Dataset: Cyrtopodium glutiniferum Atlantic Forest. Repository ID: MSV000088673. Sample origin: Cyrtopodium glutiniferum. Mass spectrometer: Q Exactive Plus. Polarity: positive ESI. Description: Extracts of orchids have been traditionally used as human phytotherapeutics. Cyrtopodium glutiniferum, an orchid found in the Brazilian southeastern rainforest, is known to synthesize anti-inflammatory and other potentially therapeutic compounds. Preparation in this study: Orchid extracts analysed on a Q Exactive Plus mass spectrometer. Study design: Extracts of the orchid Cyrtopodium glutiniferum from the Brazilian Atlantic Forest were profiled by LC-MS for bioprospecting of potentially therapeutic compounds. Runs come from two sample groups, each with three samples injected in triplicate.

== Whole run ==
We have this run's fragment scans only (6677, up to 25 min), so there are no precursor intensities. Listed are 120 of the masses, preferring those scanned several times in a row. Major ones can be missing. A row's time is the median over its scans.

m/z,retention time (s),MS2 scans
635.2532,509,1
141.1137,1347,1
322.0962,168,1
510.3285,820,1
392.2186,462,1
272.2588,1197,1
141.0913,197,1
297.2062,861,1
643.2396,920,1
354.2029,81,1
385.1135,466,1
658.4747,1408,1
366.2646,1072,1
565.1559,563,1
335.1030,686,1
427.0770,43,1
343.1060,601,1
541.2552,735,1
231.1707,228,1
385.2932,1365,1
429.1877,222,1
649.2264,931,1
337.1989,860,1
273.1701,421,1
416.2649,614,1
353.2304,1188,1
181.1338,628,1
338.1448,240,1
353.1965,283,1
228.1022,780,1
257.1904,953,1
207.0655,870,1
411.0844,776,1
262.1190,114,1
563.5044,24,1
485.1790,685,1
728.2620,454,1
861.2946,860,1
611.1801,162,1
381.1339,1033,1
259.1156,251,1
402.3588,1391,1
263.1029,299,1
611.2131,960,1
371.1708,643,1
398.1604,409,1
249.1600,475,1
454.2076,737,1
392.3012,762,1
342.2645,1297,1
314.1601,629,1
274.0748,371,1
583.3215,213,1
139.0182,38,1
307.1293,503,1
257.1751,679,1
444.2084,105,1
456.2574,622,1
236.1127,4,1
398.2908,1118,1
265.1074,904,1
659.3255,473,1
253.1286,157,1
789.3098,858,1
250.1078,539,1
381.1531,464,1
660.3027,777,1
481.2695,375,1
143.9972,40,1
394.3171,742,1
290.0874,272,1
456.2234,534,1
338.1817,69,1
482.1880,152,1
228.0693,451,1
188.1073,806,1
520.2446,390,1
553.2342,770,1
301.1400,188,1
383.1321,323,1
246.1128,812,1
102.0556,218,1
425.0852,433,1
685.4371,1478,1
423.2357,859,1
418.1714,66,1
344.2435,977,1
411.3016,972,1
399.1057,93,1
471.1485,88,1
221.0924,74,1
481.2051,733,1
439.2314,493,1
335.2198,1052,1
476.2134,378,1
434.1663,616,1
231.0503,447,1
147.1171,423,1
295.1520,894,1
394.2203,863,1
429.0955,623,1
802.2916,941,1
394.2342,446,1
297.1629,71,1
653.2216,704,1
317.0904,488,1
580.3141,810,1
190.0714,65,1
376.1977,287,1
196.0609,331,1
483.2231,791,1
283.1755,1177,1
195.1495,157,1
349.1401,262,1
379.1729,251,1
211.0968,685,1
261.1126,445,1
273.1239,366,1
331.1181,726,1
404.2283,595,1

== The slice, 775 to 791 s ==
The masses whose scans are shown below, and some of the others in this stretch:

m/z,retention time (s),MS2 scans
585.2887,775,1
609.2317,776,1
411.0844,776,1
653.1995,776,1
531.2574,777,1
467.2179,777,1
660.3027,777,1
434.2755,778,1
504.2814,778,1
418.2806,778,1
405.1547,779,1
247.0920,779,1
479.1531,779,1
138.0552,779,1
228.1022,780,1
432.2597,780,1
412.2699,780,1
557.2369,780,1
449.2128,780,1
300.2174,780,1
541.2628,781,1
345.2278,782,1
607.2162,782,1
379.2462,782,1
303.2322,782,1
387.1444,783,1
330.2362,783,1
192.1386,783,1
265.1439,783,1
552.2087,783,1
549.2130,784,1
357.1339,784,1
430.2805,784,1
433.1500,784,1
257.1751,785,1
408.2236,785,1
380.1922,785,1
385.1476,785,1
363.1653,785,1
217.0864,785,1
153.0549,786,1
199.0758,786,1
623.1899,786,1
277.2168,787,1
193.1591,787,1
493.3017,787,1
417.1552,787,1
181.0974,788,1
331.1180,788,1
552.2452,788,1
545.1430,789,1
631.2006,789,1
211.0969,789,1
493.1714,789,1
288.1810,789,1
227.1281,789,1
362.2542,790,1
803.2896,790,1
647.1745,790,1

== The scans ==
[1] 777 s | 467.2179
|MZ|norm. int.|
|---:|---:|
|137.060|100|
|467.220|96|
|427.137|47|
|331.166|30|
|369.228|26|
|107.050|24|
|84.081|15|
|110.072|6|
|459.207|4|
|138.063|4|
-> Small ions: 110.072 C5H8N3+, 107.050 C7H7O+, 84.081 C5H10N+. No formula scored well. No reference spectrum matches.

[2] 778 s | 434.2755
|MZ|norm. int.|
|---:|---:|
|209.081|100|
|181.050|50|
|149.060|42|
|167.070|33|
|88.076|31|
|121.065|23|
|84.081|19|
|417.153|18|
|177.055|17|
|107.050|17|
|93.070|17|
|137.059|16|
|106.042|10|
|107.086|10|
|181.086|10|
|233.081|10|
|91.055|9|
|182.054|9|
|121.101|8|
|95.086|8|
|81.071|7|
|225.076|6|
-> Composition C21H40NO8+; not identified further. Another ion of the same compound would help confirm this. (p = 0.94).
Peak assignments:
- 81.071: C6H9+
- 84.081: C5H10N+
- 88.076: C4H10NO+
- 91.055: C7H7+
- 93.070: C7H9+
- 95.086: C7H11+
- 106.042: C7H6O+•
- 107.050: C7H7O+
- 107.086: C8H11+
- 121.065: C8H9O+
- 121.101: C9H13+
- 137.059: C8H9O2+
- 149.060: C9H9O2+
- 181.050: C9H9O4+
- 181.086: C10H13O3+
- 209.081: C11H13O4+
- 225.076: C11H13O5+
- 233.081: C13H13O4+

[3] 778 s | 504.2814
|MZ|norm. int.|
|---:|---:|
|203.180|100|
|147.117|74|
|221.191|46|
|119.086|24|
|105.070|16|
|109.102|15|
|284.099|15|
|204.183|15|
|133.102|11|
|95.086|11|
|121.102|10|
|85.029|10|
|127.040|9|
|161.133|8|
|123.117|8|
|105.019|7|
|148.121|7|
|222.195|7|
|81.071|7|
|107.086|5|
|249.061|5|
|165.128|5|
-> Likely formula C24H38O10 ([M+NH4]+, ion C24H42NO10+). (p = 0.96).
Peak assignments:
- 81.071: C6H9+
- 85.029: C4H5O2+
- 95.086: C7H11+
- 105.019: C3H5O4+
- 105.070: C8H9+
- 107.086: C8H11+
- 109.102: C8H13+
- 119.086: C9H11+
- 121.102: C9H13+
- 123.117: C9H15+
- 127.040: C6H7O3+
- 133.102: C10H13+
- 147.117: C11H15+
- 161.133: C12H17+
- 165.128: C11H17O+
- 203.180: C15H23+
- 221.191: C15H25O+
- 284.099: C9H18NO9+

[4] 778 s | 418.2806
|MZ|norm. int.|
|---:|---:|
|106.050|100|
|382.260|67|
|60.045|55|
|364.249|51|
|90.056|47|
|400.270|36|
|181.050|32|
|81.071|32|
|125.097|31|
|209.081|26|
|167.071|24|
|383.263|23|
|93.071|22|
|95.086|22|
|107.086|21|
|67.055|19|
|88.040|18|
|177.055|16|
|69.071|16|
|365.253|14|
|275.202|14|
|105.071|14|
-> Likely formula C21H39NO7 ([M+H]+, ion C21H40NO7+). (p = 0.93).
Peak assignments:
- 60.045: C2H6NO+
- 67.055: C5H7+
- 69.071: C5H9+
- 81.071: C6H9+
- 88.040: C3H6NO2+
- 90.056: C3H8NO2+
- 93.071: C7H9+
- 95.086: C7H11+
- 105.071: C8H9+
- 106.050: C3H8NO3+
- 107.086: C8H11+
- 125.097: C8H13O+
- 167.071: C9H11O3+
- 177.055: C10H9O3+
- 181.050: C9H9O4+
- 209.081: C11H13O4+
- 275.202: C18H27O2+
- 364.249: C21H34NO4+ loss of 3 H2O
- 382.260: C21H36NO5+ loss of 2 H2O
- 400.270: C21H38NO6+ loss of H2O

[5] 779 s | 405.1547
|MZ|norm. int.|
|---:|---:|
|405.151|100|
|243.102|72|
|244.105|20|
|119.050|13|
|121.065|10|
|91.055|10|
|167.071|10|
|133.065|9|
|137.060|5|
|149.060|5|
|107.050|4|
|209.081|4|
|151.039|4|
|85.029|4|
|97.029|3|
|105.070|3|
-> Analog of E-Resveratroloside (OCC1OC(Oc2ccc(C=Cc3cc(O)cc(O)c3)cc2)C(O)C(O)C1O); mass difference +14.0157, +CH2. So [M+H]+ of C21H24O8. The formula is firmer than the structure.
Peak assignments:
- 85.029: C4H5O2+
- 91.055: C7H7+
- 97.029: C5H5O2+
- 105.070: C8H9+
- 107.050: C7H7O+
- 119.050: C8H7O+
- 121.065: C8H9O+
- 133.065: C9H9O+
- 149.060: C9H9O2+
- 243.102: C15H15O3+

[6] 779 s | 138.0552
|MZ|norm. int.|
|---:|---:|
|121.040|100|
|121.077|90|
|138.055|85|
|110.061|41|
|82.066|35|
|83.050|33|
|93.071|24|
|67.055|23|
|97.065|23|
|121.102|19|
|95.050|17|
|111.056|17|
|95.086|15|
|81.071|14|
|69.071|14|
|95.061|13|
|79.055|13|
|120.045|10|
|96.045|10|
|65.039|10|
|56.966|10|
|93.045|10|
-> Best ion formula, uncertain: C7H8NO2+.

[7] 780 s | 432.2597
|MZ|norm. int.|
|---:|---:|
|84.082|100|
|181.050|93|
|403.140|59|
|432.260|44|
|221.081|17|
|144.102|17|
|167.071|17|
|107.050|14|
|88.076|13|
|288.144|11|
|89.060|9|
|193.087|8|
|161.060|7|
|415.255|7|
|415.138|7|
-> Small ions: 167.071 C9H11O3+, 144.102 C7H14NO2+, 107.050 C7H7O+, 89.060 C4H9O2+, 88.076 C4H10NO+, 84.082 C5H10N+. No formula scored well. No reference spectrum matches.

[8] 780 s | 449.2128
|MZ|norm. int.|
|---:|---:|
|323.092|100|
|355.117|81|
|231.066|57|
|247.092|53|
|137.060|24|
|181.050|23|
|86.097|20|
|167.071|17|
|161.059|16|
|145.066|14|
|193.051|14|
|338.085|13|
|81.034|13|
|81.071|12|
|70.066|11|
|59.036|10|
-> Small ions: 86.097 C5H12N+, 81.071 C6H9+, 81.034 C5H5O+. No formula scored well. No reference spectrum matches.

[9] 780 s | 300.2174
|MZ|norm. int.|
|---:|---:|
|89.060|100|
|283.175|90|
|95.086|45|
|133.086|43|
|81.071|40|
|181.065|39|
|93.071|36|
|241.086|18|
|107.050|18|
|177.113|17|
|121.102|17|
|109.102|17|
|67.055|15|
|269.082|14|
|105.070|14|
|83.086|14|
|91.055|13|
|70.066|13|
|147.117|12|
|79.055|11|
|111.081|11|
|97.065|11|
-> Likely formula C16H26O4 ([M+NH4]+, ion C16H30NO4+). (p = 0.83).
Peak assignments:
- 67.055: C5H7+
- 79.055: C6H7+
- 81.071: C6H9+
- 83.086: C6H11+
- 91.055: C7H7+
- 93.071: C7H9+
- 95.086: C7H11+
- 97.065: C6H9O+
- 105.070: C8H9+
- 107.050: C7H7O+
- 109.102: C8H13+
- 111.081: C7H11O+
- 121.102: C9H13+
- 147.117: C11H15+

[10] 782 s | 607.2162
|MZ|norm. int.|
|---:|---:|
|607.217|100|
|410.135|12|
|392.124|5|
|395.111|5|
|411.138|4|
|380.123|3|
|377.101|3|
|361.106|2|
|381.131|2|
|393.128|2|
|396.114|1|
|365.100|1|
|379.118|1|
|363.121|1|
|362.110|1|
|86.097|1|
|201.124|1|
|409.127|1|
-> Likely formula C31H36O11 ([M+Na]+, ion C31H36NaO11+). (p = 0.96).
Peak assignments:
- 361.106: C20H18NaO5+
- 377.101: C20H18NaO6+
- 379.118: C20H20NaO6+
- 395.111: C20H20NaO7+
- 409.127: C21H22NaO7+
- 410.135: C21H23NaO7+•
- 607.217: C31H36NaO11+ (precursor)
Ranked candidates for C31H36O11 [M+Na]+:
- buddlenol B, COc1cc(C(O)C(CO)Oc2c(OC)cc(C3Oc4c(OC)cc(C=CCO)cc4C3CO)cc2OC)ccc1O (0.47)
- something else (0.53)

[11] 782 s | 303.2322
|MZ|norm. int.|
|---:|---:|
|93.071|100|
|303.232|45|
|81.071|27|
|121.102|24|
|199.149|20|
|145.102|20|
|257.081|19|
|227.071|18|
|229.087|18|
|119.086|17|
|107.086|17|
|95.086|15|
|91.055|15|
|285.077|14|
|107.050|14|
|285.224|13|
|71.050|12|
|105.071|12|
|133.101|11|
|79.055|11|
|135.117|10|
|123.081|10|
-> Composition C20H31O2+; not identified further. (p = 1.00).
Peak assignments:
- 71.050: C4H7O+
- 79.055: C6H7+
- 81.071: C6H9+
- 91.055: C7H7+
- 93.071: C7H9+
- 95.086: C7H11+
- 105.071: C8H9+
- 107.050: C7H7O+
- 107.086: C8H11+
- 119.086: C9H11+
- 121.102: C9H13+
- 123.081: C8H11O+
- 133.101: C10H13+
- 135.117: C10H15+
- 145.102: C11H13+
- 199.149: C15H19+
- 285.224: C20H29O+ loss of H2O
- 303.232: C20H31O2+ (precursor)

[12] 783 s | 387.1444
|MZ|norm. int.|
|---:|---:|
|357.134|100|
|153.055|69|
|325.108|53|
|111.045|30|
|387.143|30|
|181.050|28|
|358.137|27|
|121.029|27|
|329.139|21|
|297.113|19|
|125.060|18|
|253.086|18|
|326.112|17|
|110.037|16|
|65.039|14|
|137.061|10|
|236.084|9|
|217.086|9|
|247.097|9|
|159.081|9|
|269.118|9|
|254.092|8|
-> Composition C21H23O7+; not identified further. (p = 0.94).
Peak assignments:
- 65.039: C5H5+
- 110.037: C6H6O2+•
- 111.045: C6H7O2+
- 121.029: C7H5O2+
- 125.060: C7H9O2+
- 137.061: C8H9O2+
- 153.055: C8H9O3+
- 159.081: C11H11O+
- 181.050: C9H9O4+
- 217.086: C13H13O3+
- 247.097: C14H15O4+
- 253.086: C16H13O3+
- 325.108: C19H17O5+ loss of C2H6O2
- 329.139: C19H21O5+ loss of C2H2O2
- 357.134: C20H21O6+ loss of CH2O
- 387.143: C21H23O7+ (precursor)

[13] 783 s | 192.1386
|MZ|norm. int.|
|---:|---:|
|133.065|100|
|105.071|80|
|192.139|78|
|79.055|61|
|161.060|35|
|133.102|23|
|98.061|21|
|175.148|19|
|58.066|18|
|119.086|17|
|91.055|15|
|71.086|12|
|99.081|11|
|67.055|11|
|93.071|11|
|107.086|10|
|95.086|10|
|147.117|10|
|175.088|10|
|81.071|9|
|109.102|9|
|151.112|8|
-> Composition C12H18NO+; not identified further. (p = 0.99).
Peak assignments:
- 58.066: C3H8N+
- 67.055: C5H7+
- 71.086: C5H11+
- 79.055: C6H7+
- 81.071: C6H9+
- 91.055: C7H7+
- 93.071: C7H9+ loss of C5H9NO
- 95.086: C7H11+ loss of C5H7NO
- 98.061: C5H8NO+ loss of C7H10
- 99.081: C6H11O+ loss of C6H7N
- 105.071: C8H9+ loss of C4H9NO
- 107.086: C8H11+ loss of C4H7NO
- 109.102: C8H13+ loss of C4H5NO
- 119.086: C9H11+ loss of C3H7NO
- 133.065: C9H9O+ loss of C3H9N
- 133.102: C10H13+ loss of C2H5NO
- 147.117: C11H15+ loss of CH3NO
- 151.112: C10H15O+ loss of C2H3N
- 192.139: C12H18NO+ (precursor)

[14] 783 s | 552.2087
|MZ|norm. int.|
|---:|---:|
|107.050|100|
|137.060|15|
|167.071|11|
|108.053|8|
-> Best ion formula, uncertain: C26H34NO12+. (p = 0.57).
Peak assignments:
- 107.050: C7H7O+
- 137.060: C8H9O2+
- 167.071: C9H11O3+

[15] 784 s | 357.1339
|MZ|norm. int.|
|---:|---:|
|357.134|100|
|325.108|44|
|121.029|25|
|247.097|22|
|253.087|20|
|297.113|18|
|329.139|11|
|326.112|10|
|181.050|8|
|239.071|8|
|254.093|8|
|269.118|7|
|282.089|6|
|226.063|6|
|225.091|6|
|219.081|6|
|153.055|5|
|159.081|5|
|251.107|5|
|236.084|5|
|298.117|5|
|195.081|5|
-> Composition C20H21O6+; not identified further. (p = 0.99).
Peak assignments:
- 121.029: C7H5O2+
- 153.055: C8H9O3+
- 159.081: C11H11O+
- 181.050: C9H9O4+
- 195.081: C14H11O+
- 219.081: C16H11O+
- 225.091: C15H13O2+
- 226.063: C14H10O3+•
- 236.084: C16H12O2+•
- 239.071: C15H11O3+
- 247.097: C14H15O4+
- 251.107: C17H15O2+
- 253.087: C16H13O3+
- 269.118: C17H17O3+ loss of C3H4O3
- 282.089: C17H14O4+•
- 297.113: C18H17O4+ loss of C2H4O2
- 325.108: C19H17O5+ loss of CH4O
- 357.134: C20H21O6+ (precursor)

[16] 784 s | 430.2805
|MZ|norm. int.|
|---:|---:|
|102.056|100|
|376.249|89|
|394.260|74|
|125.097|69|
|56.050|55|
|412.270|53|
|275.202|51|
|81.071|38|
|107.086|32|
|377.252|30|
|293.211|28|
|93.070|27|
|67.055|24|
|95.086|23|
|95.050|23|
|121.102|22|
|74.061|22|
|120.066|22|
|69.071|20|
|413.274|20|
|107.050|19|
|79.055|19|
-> Likely formula C22H39NO7 ([M+H]+, ion C22H40NO7+). (p = 0.70).
Peak assignments:
- 56.050: C3H6N+
- 67.055: C5H7+
- 69.071: C5H9+
- 74.061: C3H8NO+
- 79.055: C6H7+
- 81.071: C6H9+
- 93.070: C7H9+
- 95.050: C6H7O+
- 95.086: C7H11+
- 102.056: C4H8NO2+
- 107.050: C7H7O+
- 107.086: C8H11+
- 120.066: C4H10NO3+
- 121.102: C9H13+
- 125.097: C8H13O+
- 394.260: C22H36NO5+ loss of 2 H2O
- 412.270: C22H38NO6+ loss of H2O

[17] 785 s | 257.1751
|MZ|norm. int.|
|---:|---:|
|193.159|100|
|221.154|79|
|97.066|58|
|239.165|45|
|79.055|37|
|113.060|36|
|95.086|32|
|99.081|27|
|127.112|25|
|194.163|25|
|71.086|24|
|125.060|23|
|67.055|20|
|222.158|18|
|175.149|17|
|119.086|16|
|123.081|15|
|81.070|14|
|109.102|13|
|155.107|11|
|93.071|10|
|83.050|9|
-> Composition C14H25O4+; not identified further. (p = 1.00).
Peak assignments:
- 67.055: C5H7+
- 71.086: C5H11+
- 79.055: C6H7+
- 81.070: C6H9+
- 83.050: C5H7O+
- 93.071: C7H9+
- 95.086: C7H11+
- 97.066: C6H9O+
- 99.081: C6H11O+
- 109.102: C8H13+
- 113.060: C6H9O2+
- 119.086: C9H11+
- 123.081: C8H11O+
- 125.060: C7H9O2+
- 127.112: C8H15O+
- 155.107: C9H15O2+
- 175.149: C13H19+
- 193.159: C13H21O+ loss of CH2O2 + H2O
- 221.154: C14H21O2+ loss of 2 H2O
- 239.165: C14H23O3+ loss of H2O

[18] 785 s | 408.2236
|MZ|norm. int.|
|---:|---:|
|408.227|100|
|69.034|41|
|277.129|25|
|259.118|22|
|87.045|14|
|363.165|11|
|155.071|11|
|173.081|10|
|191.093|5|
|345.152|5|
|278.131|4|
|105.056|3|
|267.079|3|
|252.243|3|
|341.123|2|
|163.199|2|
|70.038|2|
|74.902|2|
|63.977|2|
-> Likely formula C18H30O9 ([M+NH4]+, ion C18H34NO9+). (p = 0.93).
Peak assignments:
- 69.034: C4H5O+
- 87.045: C4H7O2+
- 105.056: C4H9O3+
- 155.071: C8H11O3+
- 173.081: C8H13O4+
- 191.093: C8H15O5+
- 259.118: C12H19O6+
- 277.129: C12H21O7+
- 408.227: C18H34NO9+ (precursor)
Ranked candidates for C18H30O9 [M+NH4]+:
- CCOC(=O)CC(C)OC(=O)CC(C)OC(=O)CC(C)OC(=O)CC(C)O (in silico) (0.21)
- something else (0.79)

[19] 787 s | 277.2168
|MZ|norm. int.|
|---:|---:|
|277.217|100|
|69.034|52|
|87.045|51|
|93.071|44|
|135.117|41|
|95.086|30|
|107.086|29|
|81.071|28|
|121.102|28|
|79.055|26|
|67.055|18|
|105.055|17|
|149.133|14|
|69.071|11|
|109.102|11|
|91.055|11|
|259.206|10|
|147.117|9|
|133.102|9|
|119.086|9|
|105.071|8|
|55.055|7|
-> Composition C18H29O2+; not identified further. (p = 1.00).
Peak assignments:
- 55.055: C4H7+
- 67.055: C5H7+
- 69.034: C4H5O+
- 69.071: C5H9+
- 79.055: C6H7+
- 81.071: C6H9+
- 87.045: C4H7O2+
- 91.055: C7H7+
- 93.071: C7H9+
- 95.086: C7H11+
- 105.071: C8H9+
- 107.086: C8H11+
- 109.102: C8H13+
- 119.086: C9H11+
- 121.102: C9H13+
- 133.102: C10H13+
- 135.117: C10H15+
- 147.117: C11H15+
- 149.133: C11H17+
- 259.206: C18H27O+ loss of H2O
- 277.217: C18H29O2+ (precursor)

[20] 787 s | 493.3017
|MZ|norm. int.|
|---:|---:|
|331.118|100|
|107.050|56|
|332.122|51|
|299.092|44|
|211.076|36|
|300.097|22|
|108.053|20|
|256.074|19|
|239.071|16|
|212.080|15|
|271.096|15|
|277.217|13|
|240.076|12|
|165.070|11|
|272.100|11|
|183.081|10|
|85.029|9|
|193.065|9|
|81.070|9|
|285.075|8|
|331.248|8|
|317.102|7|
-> Small ions: 107.050 C7H7O+, 85.029 C4H5O2+, 81.070 C6H9+. No formula scored well. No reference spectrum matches.

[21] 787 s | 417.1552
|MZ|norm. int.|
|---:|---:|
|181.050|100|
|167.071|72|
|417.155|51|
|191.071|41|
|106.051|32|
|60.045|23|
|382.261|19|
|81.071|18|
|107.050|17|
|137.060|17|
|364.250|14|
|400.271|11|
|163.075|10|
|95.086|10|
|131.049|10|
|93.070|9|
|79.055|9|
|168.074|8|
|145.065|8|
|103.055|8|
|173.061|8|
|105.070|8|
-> Composition C22H25O8+; not identified further. (p = 0.93).
Peak assignments:
- 79.055: C6H7+
- 81.071: C6H9+
- 93.070: C7H9+
- 95.086: C7H11+
- 103.055: C8H7+
- 105.070: C8H9+
- 107.050: C7H7O+
- 131.049: C9H7O+
- 137.060: C8H9O2+
- 145.065: C10H9O+
- 163.075: C10H11O2+
- 167.071: C9H11O3+
- 173.061: C11H9O2+
- 181.050: C9H9O4+
- 191.071: C11H11O3+
- 417.155: C22H25O8+ (precursor)

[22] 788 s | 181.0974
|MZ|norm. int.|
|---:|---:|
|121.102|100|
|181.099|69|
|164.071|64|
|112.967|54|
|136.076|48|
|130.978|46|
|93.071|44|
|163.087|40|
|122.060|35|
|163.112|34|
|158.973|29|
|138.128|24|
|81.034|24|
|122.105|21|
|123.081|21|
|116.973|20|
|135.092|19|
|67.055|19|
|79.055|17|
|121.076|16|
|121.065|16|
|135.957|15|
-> Composition C9H13N2O2+; not identified further.

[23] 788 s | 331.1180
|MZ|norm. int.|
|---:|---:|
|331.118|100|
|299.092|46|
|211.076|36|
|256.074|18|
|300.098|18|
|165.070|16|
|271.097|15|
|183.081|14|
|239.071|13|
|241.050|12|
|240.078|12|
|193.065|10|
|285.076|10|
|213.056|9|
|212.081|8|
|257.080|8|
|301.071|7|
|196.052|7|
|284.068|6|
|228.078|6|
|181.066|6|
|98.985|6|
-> Composition C18H19O6+; not identified further. (p = 1.00).
Peak assignments:
- 165.070: C13H9+
- 181.066: C13H9O+
- 183.081: C13H11O+
- 193.065: C14H9O+
- 196.052: C13H8O2+•
- 211.076: C14H11O2+
- 213.056: C13H9O3+
- 241.050: C14H9O4+ loss of C4H10O2
- 256.074: C15H12O4+•
- 271.097: C16H15O4+ loss of C2H4O2
- 299.092: C17H15O5+ loss of CH4O
- 301.071: C16H13O6+ loss of C2H6
- 331.118: C18H19O6+ (precursor)

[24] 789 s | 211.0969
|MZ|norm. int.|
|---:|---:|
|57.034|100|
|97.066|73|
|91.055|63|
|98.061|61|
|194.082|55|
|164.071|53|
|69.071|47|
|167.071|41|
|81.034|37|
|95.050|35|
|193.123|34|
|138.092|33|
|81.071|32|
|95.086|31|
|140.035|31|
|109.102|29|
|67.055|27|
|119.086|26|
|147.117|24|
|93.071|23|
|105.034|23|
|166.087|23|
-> Likely formula C11H14O4 ([M+H]+, ion C11H15O4+). (p = 0.74).
Peak assignments:
- 57.034: C3H5O+
- 67.055: C5H7+
- 69.071: C5H9+
- 81.034: C5H5O+
- 81.071: C6H9+
- 91.055: C7H7+
- 93.071: C7H9+
- 95.050: C6H7O+
- 95.086: C7H11+
- 97.066: C6H9O+
- 105.034: C7H5O+
- 109.102: C8H13+
- 119.086: C9H11+ loss of C2H4O4
- 167.071: C9H11O3+ loss of C2H4O

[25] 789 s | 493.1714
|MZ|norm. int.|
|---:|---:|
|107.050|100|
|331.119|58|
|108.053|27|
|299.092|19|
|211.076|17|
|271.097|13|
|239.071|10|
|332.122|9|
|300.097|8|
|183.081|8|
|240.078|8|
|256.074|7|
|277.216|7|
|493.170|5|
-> Composition C24H29O11+; not identified further. (p = 0.99).
Peak assignments:
- 107.050: C7H7O+
- 183.081: C13H11O+
- 211.076: C14H11O2+
- 239.071: C15H11O3+
- 331.119: C18H19O6+
- 493.170: C24H29O11+ (precursor)

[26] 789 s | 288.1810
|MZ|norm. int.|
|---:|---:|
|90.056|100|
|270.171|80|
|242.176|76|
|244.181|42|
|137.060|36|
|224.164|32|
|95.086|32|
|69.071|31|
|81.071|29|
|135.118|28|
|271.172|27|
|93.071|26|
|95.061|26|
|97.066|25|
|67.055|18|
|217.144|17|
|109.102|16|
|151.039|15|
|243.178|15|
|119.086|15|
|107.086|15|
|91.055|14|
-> Likely formula C14H25NO5 ([M+H]+, ion C14H26NO5+). (p = 0.98).
Peak assignments:
- 67.055: C5H7+
- 69.071: C5H9+
- 81.071: C6H9+
- 90.056: C3H8NO2+
- 91.055: C7H7+
- 93.071: C7H9+
- 95.086: C7H11+
- 97.066: C6H9O+
- 107.086: C8H11+
- 109.102: C8H13+
- 119.086: C9H11+
- 135.118: C10H15+
- 137.060: C8H9O2+
- 151.039: C8H7O3+
- 217.144: C11H21O4+ loss of C3H5NO
- 242.176: C13H24NO3+ loss of CH2O2
- 270.171: C14H24NO4+ loss of H2O
Ranked candidates for C14H25NO5 [M+H]+:
- CC(NC(=O)CCCCCCCCCC(=O)O)C(=O)O (in silico) (0.12)
- something else (0.88)

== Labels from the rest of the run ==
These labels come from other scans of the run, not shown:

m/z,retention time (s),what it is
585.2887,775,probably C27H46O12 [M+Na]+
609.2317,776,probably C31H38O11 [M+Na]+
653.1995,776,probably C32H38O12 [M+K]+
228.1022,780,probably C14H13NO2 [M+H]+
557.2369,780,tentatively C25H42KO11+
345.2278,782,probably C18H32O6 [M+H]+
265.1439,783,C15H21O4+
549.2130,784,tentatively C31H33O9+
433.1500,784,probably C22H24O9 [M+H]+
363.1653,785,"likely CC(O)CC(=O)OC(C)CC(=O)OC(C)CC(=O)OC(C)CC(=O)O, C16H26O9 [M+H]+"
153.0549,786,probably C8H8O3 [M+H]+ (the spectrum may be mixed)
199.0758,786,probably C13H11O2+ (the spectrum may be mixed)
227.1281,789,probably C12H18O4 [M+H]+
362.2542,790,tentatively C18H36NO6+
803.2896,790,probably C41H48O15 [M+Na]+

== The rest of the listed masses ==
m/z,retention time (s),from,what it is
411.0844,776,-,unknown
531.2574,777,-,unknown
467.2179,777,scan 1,unknown
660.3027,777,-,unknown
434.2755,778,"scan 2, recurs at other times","probably C21H40NO8+ (perhaps background, or a peak's tail)"
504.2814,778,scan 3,probably C24H38O10 [M+NH4]+
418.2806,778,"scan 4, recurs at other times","probably C21H39NO7 [M+H]+ (perhaps background, or a peak's tail)"
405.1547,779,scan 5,probably C21H24O8 [M+H]+
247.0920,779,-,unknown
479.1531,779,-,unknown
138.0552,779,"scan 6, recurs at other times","tentatively C7H8NO2+ (perhaps background, or a peak's tail)"
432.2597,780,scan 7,unknown
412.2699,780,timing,probably [M+H-H2O]+ of the molecule that gives 430.2805 (C22H39NO7)
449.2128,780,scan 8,unknown
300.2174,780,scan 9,probably C16H26O4 [M+NH4]+
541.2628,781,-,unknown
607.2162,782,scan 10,probably C31H36O11 [M+Na]+
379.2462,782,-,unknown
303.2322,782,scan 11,C20H31O2+
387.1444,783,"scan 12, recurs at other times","C21H23O7+ (perhaps background, or a peak's tail)"
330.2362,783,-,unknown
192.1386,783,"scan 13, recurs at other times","C12H18NO+ (perhaps background, or a peak's tail)"
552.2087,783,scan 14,tentatively C26H34NO12+
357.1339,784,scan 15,C20H21O6+
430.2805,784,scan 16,probably C22H39NO7 [M+H]+
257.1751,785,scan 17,C14H25O4+
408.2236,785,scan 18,probably C18H30O9 [M+NH4]+
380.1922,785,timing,probably [M+NH4]+ of the molecule that gives 363.1653 (C16H26O9)
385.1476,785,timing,probably [M+Na]+ of the molecule that gives 363.1653 (C16H26O9)
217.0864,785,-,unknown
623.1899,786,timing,probably [M+K]+ of the molecule that gives 607.2162 (C31H36O11)
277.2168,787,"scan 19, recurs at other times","C18H29O2+ (perhaps background, or a peak's tail)"
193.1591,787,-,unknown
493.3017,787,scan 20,unknown
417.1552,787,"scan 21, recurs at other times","C22H25O8+ (perhaps background, or a peak's tail)"
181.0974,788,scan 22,probably C9H13N2O2+
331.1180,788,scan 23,C18H19O6+
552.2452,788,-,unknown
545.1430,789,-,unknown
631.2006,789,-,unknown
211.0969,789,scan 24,probably C11H14O4 [M+H]+
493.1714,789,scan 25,C24H29O11+
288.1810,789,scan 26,probably C14H25NO5 [M+H]+
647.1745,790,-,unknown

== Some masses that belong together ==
- At 782 s, 2 masses probably come from one molecule, C31H36O11: 607.2162 [M+Na]+ and 623.1899 [M+K]+.
- At 784 s, 2 masses probably come from one molecule, C22H39NO7: 430.2805 [M+H]+ and 412.2699 [M+H-H2O]+.
- At 785 s, 3 masses probably come from one molecule, likely CC(O)CC(=O)OC(C)CC(=O)OC(C)CC(=O)OC(C)CC(=O)O (C16H26O9): 363.1653 [M+H]+, 385.1476 [M+Na]+ and 380.1922 [M+NH4]+.